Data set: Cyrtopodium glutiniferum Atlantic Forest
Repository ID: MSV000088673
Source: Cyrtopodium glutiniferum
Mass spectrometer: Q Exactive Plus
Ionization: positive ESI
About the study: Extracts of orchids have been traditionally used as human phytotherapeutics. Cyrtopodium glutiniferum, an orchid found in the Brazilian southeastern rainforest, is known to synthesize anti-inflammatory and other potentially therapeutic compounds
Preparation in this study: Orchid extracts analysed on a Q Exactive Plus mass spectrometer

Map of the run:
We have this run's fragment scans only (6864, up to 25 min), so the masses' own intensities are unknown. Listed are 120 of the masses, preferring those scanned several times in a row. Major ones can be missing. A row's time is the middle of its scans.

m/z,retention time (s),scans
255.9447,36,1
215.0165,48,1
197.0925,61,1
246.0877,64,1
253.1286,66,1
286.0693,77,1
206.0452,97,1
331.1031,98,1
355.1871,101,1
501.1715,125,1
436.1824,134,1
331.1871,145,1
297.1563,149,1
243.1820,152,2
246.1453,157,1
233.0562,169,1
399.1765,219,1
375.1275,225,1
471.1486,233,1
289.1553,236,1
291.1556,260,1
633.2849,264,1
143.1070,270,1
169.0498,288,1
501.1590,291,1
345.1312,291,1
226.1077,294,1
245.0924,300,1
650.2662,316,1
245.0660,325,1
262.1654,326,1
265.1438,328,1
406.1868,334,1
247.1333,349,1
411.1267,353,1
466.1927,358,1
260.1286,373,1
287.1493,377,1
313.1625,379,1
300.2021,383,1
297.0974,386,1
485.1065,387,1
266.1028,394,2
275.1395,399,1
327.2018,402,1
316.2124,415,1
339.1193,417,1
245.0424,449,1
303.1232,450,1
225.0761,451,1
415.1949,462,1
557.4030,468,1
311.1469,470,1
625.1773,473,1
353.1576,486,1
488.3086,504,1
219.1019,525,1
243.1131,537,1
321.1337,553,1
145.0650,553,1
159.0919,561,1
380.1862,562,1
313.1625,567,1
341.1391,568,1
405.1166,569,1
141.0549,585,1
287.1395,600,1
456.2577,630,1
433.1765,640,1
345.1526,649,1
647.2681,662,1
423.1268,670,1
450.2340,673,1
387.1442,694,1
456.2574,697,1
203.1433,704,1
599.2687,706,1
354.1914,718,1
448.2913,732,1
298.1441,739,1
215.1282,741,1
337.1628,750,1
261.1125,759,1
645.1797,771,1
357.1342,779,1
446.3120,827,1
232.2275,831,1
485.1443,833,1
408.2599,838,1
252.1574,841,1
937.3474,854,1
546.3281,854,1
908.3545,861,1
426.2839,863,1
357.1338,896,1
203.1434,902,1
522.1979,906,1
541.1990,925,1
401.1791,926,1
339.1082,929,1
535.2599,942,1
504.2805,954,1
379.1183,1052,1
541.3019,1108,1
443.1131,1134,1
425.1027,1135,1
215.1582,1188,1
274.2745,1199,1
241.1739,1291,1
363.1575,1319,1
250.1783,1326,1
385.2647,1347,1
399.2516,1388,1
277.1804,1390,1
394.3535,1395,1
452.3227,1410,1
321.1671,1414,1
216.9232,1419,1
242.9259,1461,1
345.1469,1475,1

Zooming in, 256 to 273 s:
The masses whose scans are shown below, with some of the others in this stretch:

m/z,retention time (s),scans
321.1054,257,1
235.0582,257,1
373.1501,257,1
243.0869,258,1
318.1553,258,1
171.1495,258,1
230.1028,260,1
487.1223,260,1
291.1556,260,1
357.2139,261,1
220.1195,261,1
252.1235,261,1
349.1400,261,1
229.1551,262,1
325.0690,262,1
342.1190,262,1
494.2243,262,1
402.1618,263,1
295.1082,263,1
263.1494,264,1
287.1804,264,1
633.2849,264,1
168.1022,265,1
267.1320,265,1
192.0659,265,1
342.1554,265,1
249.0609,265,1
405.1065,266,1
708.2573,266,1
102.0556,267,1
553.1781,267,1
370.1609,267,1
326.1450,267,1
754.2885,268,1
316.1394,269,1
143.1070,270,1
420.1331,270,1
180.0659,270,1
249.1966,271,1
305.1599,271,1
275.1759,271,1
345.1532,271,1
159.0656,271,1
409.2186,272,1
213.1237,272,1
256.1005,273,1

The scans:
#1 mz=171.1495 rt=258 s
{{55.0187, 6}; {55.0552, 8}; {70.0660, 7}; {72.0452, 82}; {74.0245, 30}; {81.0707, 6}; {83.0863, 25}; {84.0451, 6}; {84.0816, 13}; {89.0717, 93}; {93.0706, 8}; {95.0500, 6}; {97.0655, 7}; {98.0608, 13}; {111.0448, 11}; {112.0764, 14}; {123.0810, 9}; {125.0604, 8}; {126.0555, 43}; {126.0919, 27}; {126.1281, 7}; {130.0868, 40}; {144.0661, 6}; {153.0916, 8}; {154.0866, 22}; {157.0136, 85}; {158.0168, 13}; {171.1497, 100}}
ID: Likely formula C9H18N2O ([M+H]+, ion C9H19N2O+).
Candidates for C9H18N2O [M+H]+, with the chance of each: 3-Cyclohexyl-1,1-dimethylurea, CN(C)C(=O)NC1CCCCC1 0.18; other 0.82
Peak formulas, by exact mass: 55.0187 C3H3O+ loss of C6H16N2; 55.0552 C4H7+ loss of C5H12N2O; 70.0660 C4H8N+ loss of C5H11NO; 72.0452 C3H6NO+ loss of C6H13N; 81.0707 C6H9+ loss of C3H10N2O; 83.0863 C6H11+ loss of C3H8N2O; 84.0451 C4H6NO+ loss of C5H13N; 84.0816 C5H10N+ loss of C4H9NO; 89.0717 C3H9N2O+ loss of C6H10; 93.0706 C7H9+; 97.0655 C6H9O+ loss of C3H10N2; 98.0608 C5H8NO+ loss of C4H11N; 112.0764 C6H10NO+ loss of C3H9N; 126.0919 C7H12NO+ loss of C2H7N; 126.1281 C8H16N+ loss of CH3NO; 171.1497 precursor

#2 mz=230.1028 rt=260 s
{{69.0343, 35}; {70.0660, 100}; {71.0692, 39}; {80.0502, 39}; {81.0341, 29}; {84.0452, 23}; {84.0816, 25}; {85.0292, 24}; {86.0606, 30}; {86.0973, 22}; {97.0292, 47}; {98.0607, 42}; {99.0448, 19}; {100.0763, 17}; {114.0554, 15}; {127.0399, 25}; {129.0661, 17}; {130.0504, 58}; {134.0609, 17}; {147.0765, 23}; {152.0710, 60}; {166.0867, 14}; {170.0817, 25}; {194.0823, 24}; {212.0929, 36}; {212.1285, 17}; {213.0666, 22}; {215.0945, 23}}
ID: The ion is C10H16NO5+.
Candidates for C10H17NO6 [M+H-H2O]+, with the chance of each: Linamarin, CC(C)(C#N)OC1OC(CO)C(O)C(O)C1O 0.24; other 0.76
Peak formulas, by exact mass: 69.0343 C4H5O+ loss of C6H11NO4; 70.0660 C4H8N+ loss of C6H8O5; 80.0502 C5H6N+ loss of C5H10O5; 81.0341 C5H5O+ loss of C5H11NO4; 84.0452 C4H6NO+ loss of C6H10O4; 84.0816 C5H10N+ loss of C5H6O5; 85.0292 C4H5O2+ loss of C6H11NO3; 86.0606 C4H8NO+ loss of C6H8O4; 86.0973 C5H12N+ loss of C5H4O5; 97.0292 C5H5O2+ loss of C5H11NO3; 98.0607 C5H8NO+ loss of C5H8O4; 99.0448 C5H7O2+ loss of C5H9NO3; 100.0763 C5H10NO+ loss of C5H6O4; 114.0554 C5H8NO2+ loss of C5H8O3; 127.0399 C6H7O3+ loss of C4H9NO2; 130.0504 C5H8NO3+ loss of C5H8O2; 134.0609 C8H8NO+; 152.0710 C8H10NO2+ loss of C2H6O3; 166.0867 C9H12NO2+ loss of CH2O2 + H2O; 170.0817 C8H12NO3+ loss of C2H4O2; 194.0823 C10H12NO3+ loss of 2 H2O; 212.0929 C10H14NO4+ loss of H2O

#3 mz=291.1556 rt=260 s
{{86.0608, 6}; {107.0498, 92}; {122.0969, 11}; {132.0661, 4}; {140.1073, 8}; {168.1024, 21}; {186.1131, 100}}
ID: Best ion formula, uncertain: C12H23N2O6+.
Peak formulas, by exact mass: 86.0608 C4H8NO+; 107.0498 C7H7O+; 122.0969 C8H12N+ loss of C4H11NO6; 132.0661 C5H10NO3+ loss of C7H13NO3; 140.1073 C8H14NO+ loss of C4H9NO5; 168.1024 C9H14NO2+ loss of C3H9NO4; 186.1131 C9H16NO3+ loss of C3H7NO3

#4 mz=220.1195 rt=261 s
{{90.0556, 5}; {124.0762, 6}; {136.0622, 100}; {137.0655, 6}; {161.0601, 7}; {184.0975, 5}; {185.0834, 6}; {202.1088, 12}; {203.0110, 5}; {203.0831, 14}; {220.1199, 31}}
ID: [M+H]+ of C10H13N5O: Zeatin, CC(=CCNc1nc[nH]c2ncnc1-2)CO, or an isomer much like it. Likely class: Imidazopyrimidines.
Candidates for C10H13N5O [M+H]+, with the chance of each: Zeatin, CC(=CCNc1nc[nH]c2ncnc1-2)CO 0.12; other 0.88
Peak formulas, by exact mass: 124.0762 C7H10NO+ loss of C3H4N4; 136.0622 C5H6N5+ loss of C5H8O; 185.0834 C10H9N4+ loss of H2O + NH3; 202.1088 C10H12N5+ loss of H2O; 220.1199 precursor

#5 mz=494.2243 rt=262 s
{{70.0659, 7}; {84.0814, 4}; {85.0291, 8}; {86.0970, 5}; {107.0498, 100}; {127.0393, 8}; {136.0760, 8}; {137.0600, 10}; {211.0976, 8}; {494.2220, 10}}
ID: Best ion formula, uncertain: C21H36NO12+.
Peak formulas, by exact mass: 85.0291 C4H5O2+; 107.0498 C7H7O+; 127.0393 C6H7O3+; 137.0600 C8H9O2+; 211.0976 C11H15O4+; 494.2220 precursor

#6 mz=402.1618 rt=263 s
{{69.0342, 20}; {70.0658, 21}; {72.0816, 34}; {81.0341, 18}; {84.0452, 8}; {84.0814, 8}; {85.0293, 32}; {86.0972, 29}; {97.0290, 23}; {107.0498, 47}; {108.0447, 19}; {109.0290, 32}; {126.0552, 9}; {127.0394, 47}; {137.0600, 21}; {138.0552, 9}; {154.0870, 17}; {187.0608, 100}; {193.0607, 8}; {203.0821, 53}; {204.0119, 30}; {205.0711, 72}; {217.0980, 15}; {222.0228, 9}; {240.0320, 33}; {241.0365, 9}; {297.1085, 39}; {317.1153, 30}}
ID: Best ion formula, uncertain: C14H28NO12+.
Peak formulas, by exact mass: 69.0342 C4H5O+; 81.0341 C5H5O+; 85.0293 C4H5O2+; 97.0290 C5H5O2+; 107.0498 C7H7O+; 109.0290 C6H5O2+; 127.0394 C6H7O3+; 137.0600 C8H9O2+; 154.0870 C8H12NO2+; 187.0608 C8H11O5+; 205.0711 C8H13O6+ loss of C6H15NO6

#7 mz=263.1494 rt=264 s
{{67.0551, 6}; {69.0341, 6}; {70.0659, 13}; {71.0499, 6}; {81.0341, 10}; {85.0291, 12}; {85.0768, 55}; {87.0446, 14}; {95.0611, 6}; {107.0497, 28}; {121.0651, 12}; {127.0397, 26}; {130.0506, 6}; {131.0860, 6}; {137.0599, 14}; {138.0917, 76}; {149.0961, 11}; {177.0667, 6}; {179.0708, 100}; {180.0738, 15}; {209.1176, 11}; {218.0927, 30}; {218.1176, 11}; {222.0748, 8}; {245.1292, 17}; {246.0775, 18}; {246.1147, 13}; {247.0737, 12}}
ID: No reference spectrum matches. Formula: undetermined. Mass differences fit C2H7N to 218.0927, 3 H2O to 209.1176. Fragments with one fitting formula: 138.0917 C8H12NO+, 95.0611 C5H7N2+, 87.0446 C4H7O2+, 85.0768 C4H9N2+, 85.0291 C4H5O2+, 71.0499 C4H7O+, 70.0659 C4H8N+, 69.0341 C4H5O+.

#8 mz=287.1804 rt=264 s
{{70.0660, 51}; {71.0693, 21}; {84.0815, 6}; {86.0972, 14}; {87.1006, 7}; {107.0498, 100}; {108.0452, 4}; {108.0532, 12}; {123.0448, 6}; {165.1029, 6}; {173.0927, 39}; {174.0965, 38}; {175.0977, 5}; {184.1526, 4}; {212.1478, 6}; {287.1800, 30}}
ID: Likely formula C13H23N3O4 ([M+H]+, ion C13H24N3O4+). What was isolated is the M+1 isotope of that ion.

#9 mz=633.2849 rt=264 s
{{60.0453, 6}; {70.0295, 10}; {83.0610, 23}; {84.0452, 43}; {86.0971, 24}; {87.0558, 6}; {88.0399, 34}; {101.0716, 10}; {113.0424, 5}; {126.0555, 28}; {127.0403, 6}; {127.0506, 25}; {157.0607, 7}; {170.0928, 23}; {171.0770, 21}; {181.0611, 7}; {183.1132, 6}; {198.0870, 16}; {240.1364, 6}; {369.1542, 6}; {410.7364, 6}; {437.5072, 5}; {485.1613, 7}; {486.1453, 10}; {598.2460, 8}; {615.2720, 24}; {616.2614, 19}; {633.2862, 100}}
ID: Likely formula C24H40N8O12 ([M+H]+, ion C24H41N8O12+).
Peak formulas, by exact mass: 60.0453 C2H6NO+; 70.0295 C3H4NO+; 83.0610 C4H7N2+; 84.0452 C4H6NO+; 86.0971 C5H12N+; 87.0558 C3H7N2O+; 88.0399 C3H6NO2+; 101.0716 C4H9N2O+; 126.0555 C6H8NO2+; 127.0403 C6H7O3+; 127.0506 C5H7N2O2+; 157.0607 C6H9N2O3+; 170.0928 C7H12N3O2+; 171.0770 C7H11N2O3+; 181.0611 C8H9N2O3+; 183.1132 C9H15N2O2+; 198.0870 C6H10N6O2+•; 240.1364 C11H18N3O3+; 369.1542 C14H21N6O6+; 485.1613 C13H25N8O12+ loss of C11H16; 616.2614 C24H38N7O12+ loss of NH3; 633.2862 precursor

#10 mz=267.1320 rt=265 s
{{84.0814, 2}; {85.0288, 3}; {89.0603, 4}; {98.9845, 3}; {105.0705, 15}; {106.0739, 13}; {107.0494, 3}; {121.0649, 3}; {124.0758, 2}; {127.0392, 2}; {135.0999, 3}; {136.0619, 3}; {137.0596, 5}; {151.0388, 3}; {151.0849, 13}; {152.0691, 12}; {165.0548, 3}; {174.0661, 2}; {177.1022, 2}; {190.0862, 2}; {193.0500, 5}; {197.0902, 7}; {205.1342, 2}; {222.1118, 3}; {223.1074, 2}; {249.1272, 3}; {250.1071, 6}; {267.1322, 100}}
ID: Likely formula C11H20N2O4 ([M+Na]+, ion C11H20N2NaO4+). Likely class: Carboxylic acids and derivatives.
Peak formulas, by exact mass: 84.0814 C5H10N+ loss of C6H10NNaO4; 85.0288 C4H5O2+ loss of C7H15N2NaO2; 89.0603 C4H9O2+ loss of C7H11N2NaO2; 105.0705 C8H9+; 107.0494 C7H7O+; 121.0649 C8H9O+; 124.0758 C7H10NO+ loss of C4H10NNaO3; 127.0392 C6H7O3+ loss of C5H13N2NaO; 136.0619 C4H10NO4+ loss of C7H10NNa; 137.0596 C8H9O2+; 151.0388 C8H7O3+; 151.0849 C6H12N2NaO+ loss of C5H8O3; 152.0691 C6H11NNaO2+ loss of C5H9NO2; 165.0548 C9H9O3+; 177.1022 C10H13N2O+; 197.0902 C7H14N2NaO3+ loss of C4H6O; 222.1118 C10H17NNaO3+ loss of CH3NO; 223.1074 C9H16N2NaO3+ loss of C2H4O; 250.1071 C11H17NNaO4+ loss of NH3; 267.1322 precursor

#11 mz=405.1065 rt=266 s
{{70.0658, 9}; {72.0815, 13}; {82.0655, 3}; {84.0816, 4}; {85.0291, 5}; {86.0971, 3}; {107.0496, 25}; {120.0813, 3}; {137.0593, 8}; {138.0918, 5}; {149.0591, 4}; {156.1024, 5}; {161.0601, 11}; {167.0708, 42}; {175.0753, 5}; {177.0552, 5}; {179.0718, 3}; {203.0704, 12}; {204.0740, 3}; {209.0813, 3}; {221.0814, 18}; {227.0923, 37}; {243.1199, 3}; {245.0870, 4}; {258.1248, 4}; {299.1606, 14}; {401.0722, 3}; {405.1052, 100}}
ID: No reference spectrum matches. Formula: undetermined. Fragments with one fitting formula: 156.1024 C8H14NO2+, 138.0918 C8H12NO+, 120.0813 C8H10N+, 107.0496 C7H7O+, 86.0971 C5H12N+, 85.0291 C4H5O2+, 84.0816 C5H10N+, 82.0655 C5H8N+, 72.0815 C4H10N+, 70.0658 C4H8N+. Possible markers: 70.0658 (proline immonium).

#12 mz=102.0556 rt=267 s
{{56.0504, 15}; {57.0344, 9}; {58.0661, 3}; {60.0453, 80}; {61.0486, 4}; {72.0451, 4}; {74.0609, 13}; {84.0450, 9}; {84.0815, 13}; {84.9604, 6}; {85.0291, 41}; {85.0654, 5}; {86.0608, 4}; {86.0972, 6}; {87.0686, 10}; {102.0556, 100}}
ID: The ion is C4H8NO2+.
Peak formulas, by exact mass: 56.0504 C3H6N+ loss of CH2O2; 57.0344 C3H5O+ loss of CH3NO; 58.0661 C3H8N+ loss of CO2; 60.0453 C2H6NO+ loss of C2H2O; 72.0451 C3H6NO+ loss of CH2O; 74.0609 C3H8NO+ loss of CO; 84.0450 C4H6NO+ loss of H2O; 85.0291 C4H5O2+ loss of NH3; 102.0556 precursor

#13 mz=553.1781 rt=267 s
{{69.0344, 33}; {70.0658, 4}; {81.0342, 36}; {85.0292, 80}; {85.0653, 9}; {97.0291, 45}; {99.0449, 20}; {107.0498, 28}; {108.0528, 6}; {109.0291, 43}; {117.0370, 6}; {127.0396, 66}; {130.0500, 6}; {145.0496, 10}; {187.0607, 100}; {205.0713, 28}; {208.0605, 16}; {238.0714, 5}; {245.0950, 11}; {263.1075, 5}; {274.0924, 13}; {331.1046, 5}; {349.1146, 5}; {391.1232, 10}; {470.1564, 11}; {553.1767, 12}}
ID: The ion is C22H33O16+.
Peak formulas, by exact mass: 69.0344 C4H5O+; 81.0342 C5H5O+; 85.0292 C4H5O2+; 85.0653 C5H9O+; 97.0291 C5H5O2+; 99.0449 C5H7O2+; 107.0498 C7H7O+; 109.0291 C6H5O2+; 127.0396 C6H7O3+; 145.0496 C6H9O4+; 187.0607 C8H11O5+; 205.0713 C8H13O6+; 263.1075 C18H15O2+; 331.1046 C14H19O9+; 349.1146 C14H21O10+; 553.1767 precursor

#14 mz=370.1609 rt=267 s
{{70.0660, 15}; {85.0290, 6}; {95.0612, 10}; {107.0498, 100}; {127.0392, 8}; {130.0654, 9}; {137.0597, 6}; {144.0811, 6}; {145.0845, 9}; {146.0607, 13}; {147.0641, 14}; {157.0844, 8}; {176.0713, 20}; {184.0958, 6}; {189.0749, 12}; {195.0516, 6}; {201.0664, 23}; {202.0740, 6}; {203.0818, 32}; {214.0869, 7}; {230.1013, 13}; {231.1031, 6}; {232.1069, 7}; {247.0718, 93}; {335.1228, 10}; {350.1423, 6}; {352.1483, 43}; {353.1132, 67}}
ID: Best ion formula, uncertain: C16H24N3O7+. This ion alone may not settle the call.
Peak formulas, by exact mass: 70.0660 C4H8N+; 85.0290 C4H5O2+; 95.0612 C5H7N2+; 107.0498 C7H7O+; 127.0392 C6H7O3+; 130.0654 C9H8N+; 137.0597 C8H9O2+; 144.0811 C10H10N+; 146.0607 C9H8NO+; 176.0713 C10H10NO2+ loss of C6H14N2O5; 195.0516 C6H11O7+ loss of C10H13N3; 201.0664 C11H9N2O2+; 203.0818 C11H11N2O2+ loss of C5H13NO5; 214.0869 C13H12NO2+

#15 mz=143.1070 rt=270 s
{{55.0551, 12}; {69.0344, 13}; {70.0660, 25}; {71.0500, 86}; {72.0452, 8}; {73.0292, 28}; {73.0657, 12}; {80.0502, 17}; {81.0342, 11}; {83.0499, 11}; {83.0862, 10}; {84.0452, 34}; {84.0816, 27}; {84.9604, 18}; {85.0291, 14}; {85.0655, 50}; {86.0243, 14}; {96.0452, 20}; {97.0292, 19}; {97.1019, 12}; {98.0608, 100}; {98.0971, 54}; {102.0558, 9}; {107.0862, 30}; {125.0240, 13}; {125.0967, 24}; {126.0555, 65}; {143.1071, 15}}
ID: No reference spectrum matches. Formula: undetermined. Mass differences fit H2O to 125.0967, 2 H2O to 107.0862, CH2O2 to 97.1019. Fragments with one fitting formula: 125.0967 C8H13O+, 98.0971 C6H12N+, 98.0608 C5H8NO+, 97.1019 C7H13+, 85.0655 C5H9O+, 85.0291 C4H5O2+, 84.0816 C5H10N+, 84.0452 C4H6NO+, 83.0862 C6H11+, 83.0499 C5H7O+, 73.0292 C3H5O2+, 71.0500 C4H7O+, 70.0660 C4H8N+. Possible markers: 84.0816 (lysine or pipecolate immonium), 84.0452 (glutamate or glutamine fragment), 70.0660 (proline immonium).

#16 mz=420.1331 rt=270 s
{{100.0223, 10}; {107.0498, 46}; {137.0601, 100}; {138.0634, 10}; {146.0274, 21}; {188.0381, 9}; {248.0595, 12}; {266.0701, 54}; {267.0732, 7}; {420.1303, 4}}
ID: Likely formula C17H25NO9S ([M+H]+, ion C17H26NO9S+).
Peak formulas, by exact mass: 100.0223 C4H6NS+; 107.0498 C7H7O+; 137.0601 C8H9O2+; 146.0274 C5H8NO2S+; 188.0381 C7H10NO3S+; 248.0595 C9H14NO5S+ loss of C8H12O4; 266.0701 C9H16NO6S+ loss of C8H10O3; 420.1303 precursor

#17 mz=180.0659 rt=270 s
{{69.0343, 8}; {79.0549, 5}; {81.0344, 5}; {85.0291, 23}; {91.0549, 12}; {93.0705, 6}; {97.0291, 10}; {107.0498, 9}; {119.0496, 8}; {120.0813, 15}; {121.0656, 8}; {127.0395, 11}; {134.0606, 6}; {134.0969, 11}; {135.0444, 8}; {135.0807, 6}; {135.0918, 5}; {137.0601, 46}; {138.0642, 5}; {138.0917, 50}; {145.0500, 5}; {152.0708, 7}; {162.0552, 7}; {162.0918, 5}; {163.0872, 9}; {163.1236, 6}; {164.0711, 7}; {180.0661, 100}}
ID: The ion is C9H10NO3+.
Candidates, with the chance of each: 4-(2-isocyanatoethyl)benzene-1,2-diol, O=C=NCCc1ccc(O)c(O)c1 as [M+H]+ 0.10; 2-(3,4-dihydroxyphenyl)ethylcarbamic acid, O=C(O)NCCc1ccc(O)c(O)c1 as [M+H-H2O]+ 0.03; other 0.87
Peak formulas, by exact mass: 69.0343 C4H5O+ loss of C5H5NO2; 79.0549 C6H7+ loss of C3H3NO3; 81.0344 C5H5O+ loss of C4H5NO2; 85.0291 C4H5O2+ loss of C5H5NO; 91.0549 C7H7+ loss of C2H3NO3; 93.0705 C7H9+ loss of C2HNO3; 97.0291 C5H5O2+ loss of C4H5NO; 107.0498 C7H7O+ loss of C2H3NO2; 119.0496 C8H7O+ loss of CH3NO2; 121.0656 C8H9O+ loss of CHNO2; 127.0395 C6H7O3+ loss of C3H3N; 134.0606 C8H8NO+ loss of CH2O2; 135.0444 C8H7O2+ loss of CH3NO; 137.0601 C8H9O2+ loss of HNCO; 152.0708 C8H10NO2+ loss of CO; 162.0552 C9H8NO2+ loss of H2O; 180.0661 precursor

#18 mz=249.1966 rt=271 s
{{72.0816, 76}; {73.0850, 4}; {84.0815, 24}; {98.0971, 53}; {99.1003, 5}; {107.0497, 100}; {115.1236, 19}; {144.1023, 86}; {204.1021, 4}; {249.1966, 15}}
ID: Likely formula C15H24N2O ([M+H]+, ion C15H25N2O+).
Peak formulas, by exact mass: 72.0816 C4H10N+ loss of C11H15NO; 84.0815 C5H10N+ loss of C10H15NO; 98.0971 C6H12N+ loss of C9H13NO; 107.0497 C7H7O+ loss of C8H18N2; 115.1236 C6H15N2+ loss of C9H10O; 249.1966 precursor

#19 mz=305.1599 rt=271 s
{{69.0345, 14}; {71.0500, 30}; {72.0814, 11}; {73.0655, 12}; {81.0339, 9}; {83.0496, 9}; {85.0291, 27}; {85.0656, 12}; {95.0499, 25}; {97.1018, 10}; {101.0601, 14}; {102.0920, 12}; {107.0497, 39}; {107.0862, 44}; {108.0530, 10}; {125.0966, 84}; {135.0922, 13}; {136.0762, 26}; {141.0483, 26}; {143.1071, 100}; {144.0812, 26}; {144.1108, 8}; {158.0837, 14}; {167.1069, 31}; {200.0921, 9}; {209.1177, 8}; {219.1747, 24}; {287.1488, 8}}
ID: Best ion formula, uncertain: C14H25O7+.
Peak formulas, by exact mass: 69.0345 C4H5O+; 71.0500 C4H7O+; 73.0655 C4H9O+; 81.0339 C5H5O+; 83.0496 C5H7O+; 85.0291 C4H5O2+; 85.0656 C5H9O+; 95.0499 C6H7O+; 97.1018 C7H13+; 101.0601 C5H9O2+; 107.0497 C7H7O+; 107.0862 C8H11+ loss of C6H14O7; 125.0966 C8H13O+ loss of C6H12O6; 143.1071 C8H15O2+ loss of C6H10O5; 167.1069 C10H15O2+ loss of C4H10O5; 209.1177 C12H17O3+

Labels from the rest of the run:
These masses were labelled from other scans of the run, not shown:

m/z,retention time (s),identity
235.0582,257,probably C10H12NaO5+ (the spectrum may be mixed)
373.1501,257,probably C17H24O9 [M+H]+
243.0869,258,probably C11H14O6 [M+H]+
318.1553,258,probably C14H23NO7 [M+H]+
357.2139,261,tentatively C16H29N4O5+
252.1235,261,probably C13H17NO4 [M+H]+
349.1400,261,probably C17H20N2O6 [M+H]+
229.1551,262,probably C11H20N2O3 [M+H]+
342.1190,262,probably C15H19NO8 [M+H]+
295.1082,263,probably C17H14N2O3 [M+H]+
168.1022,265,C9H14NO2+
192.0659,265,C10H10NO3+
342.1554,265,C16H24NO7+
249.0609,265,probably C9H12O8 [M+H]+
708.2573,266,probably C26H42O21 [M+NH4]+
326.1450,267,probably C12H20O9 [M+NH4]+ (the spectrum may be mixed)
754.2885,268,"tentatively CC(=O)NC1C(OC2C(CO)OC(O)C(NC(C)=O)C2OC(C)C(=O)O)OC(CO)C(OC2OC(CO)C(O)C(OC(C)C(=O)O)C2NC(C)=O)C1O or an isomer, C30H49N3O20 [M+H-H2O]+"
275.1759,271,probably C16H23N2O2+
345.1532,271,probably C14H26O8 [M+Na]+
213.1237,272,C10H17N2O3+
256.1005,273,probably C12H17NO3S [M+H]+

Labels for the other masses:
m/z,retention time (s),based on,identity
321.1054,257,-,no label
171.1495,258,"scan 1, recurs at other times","probably C9H18N2O [M+H]+ (perhaps background, or a peak's tail)"
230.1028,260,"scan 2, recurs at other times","C10H16NO5+ (perhaps background, or a peak's tail)"
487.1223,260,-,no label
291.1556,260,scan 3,tentatively C12H23N2O6+
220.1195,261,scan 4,"Zeatin or an isomer, C10H13N5O [M+H]+"
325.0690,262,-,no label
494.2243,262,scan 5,tentatively C21H36NO12+
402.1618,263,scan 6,tentatively C14H28NO12+
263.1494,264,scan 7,no label
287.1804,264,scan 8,perhaps an isotope peak of C13H24N3O4+
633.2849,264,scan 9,probably C24H40N8O12 [M+H]+
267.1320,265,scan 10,probably C11H20N2O4 [M+Na]+
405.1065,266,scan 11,no label
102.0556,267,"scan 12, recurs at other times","C4H8NO2+ (perhaps background, or a peak's tail)"
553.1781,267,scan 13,C22H33O16+
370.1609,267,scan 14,tentatively C16H24N3O7+
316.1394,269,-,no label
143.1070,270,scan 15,no label
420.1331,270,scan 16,probably C17H25NO9S [M+H]+
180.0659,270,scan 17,C9H10NO3+
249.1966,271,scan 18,probably C15H24N2O [M+H]+
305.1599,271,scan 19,tentatively C14H25O7+
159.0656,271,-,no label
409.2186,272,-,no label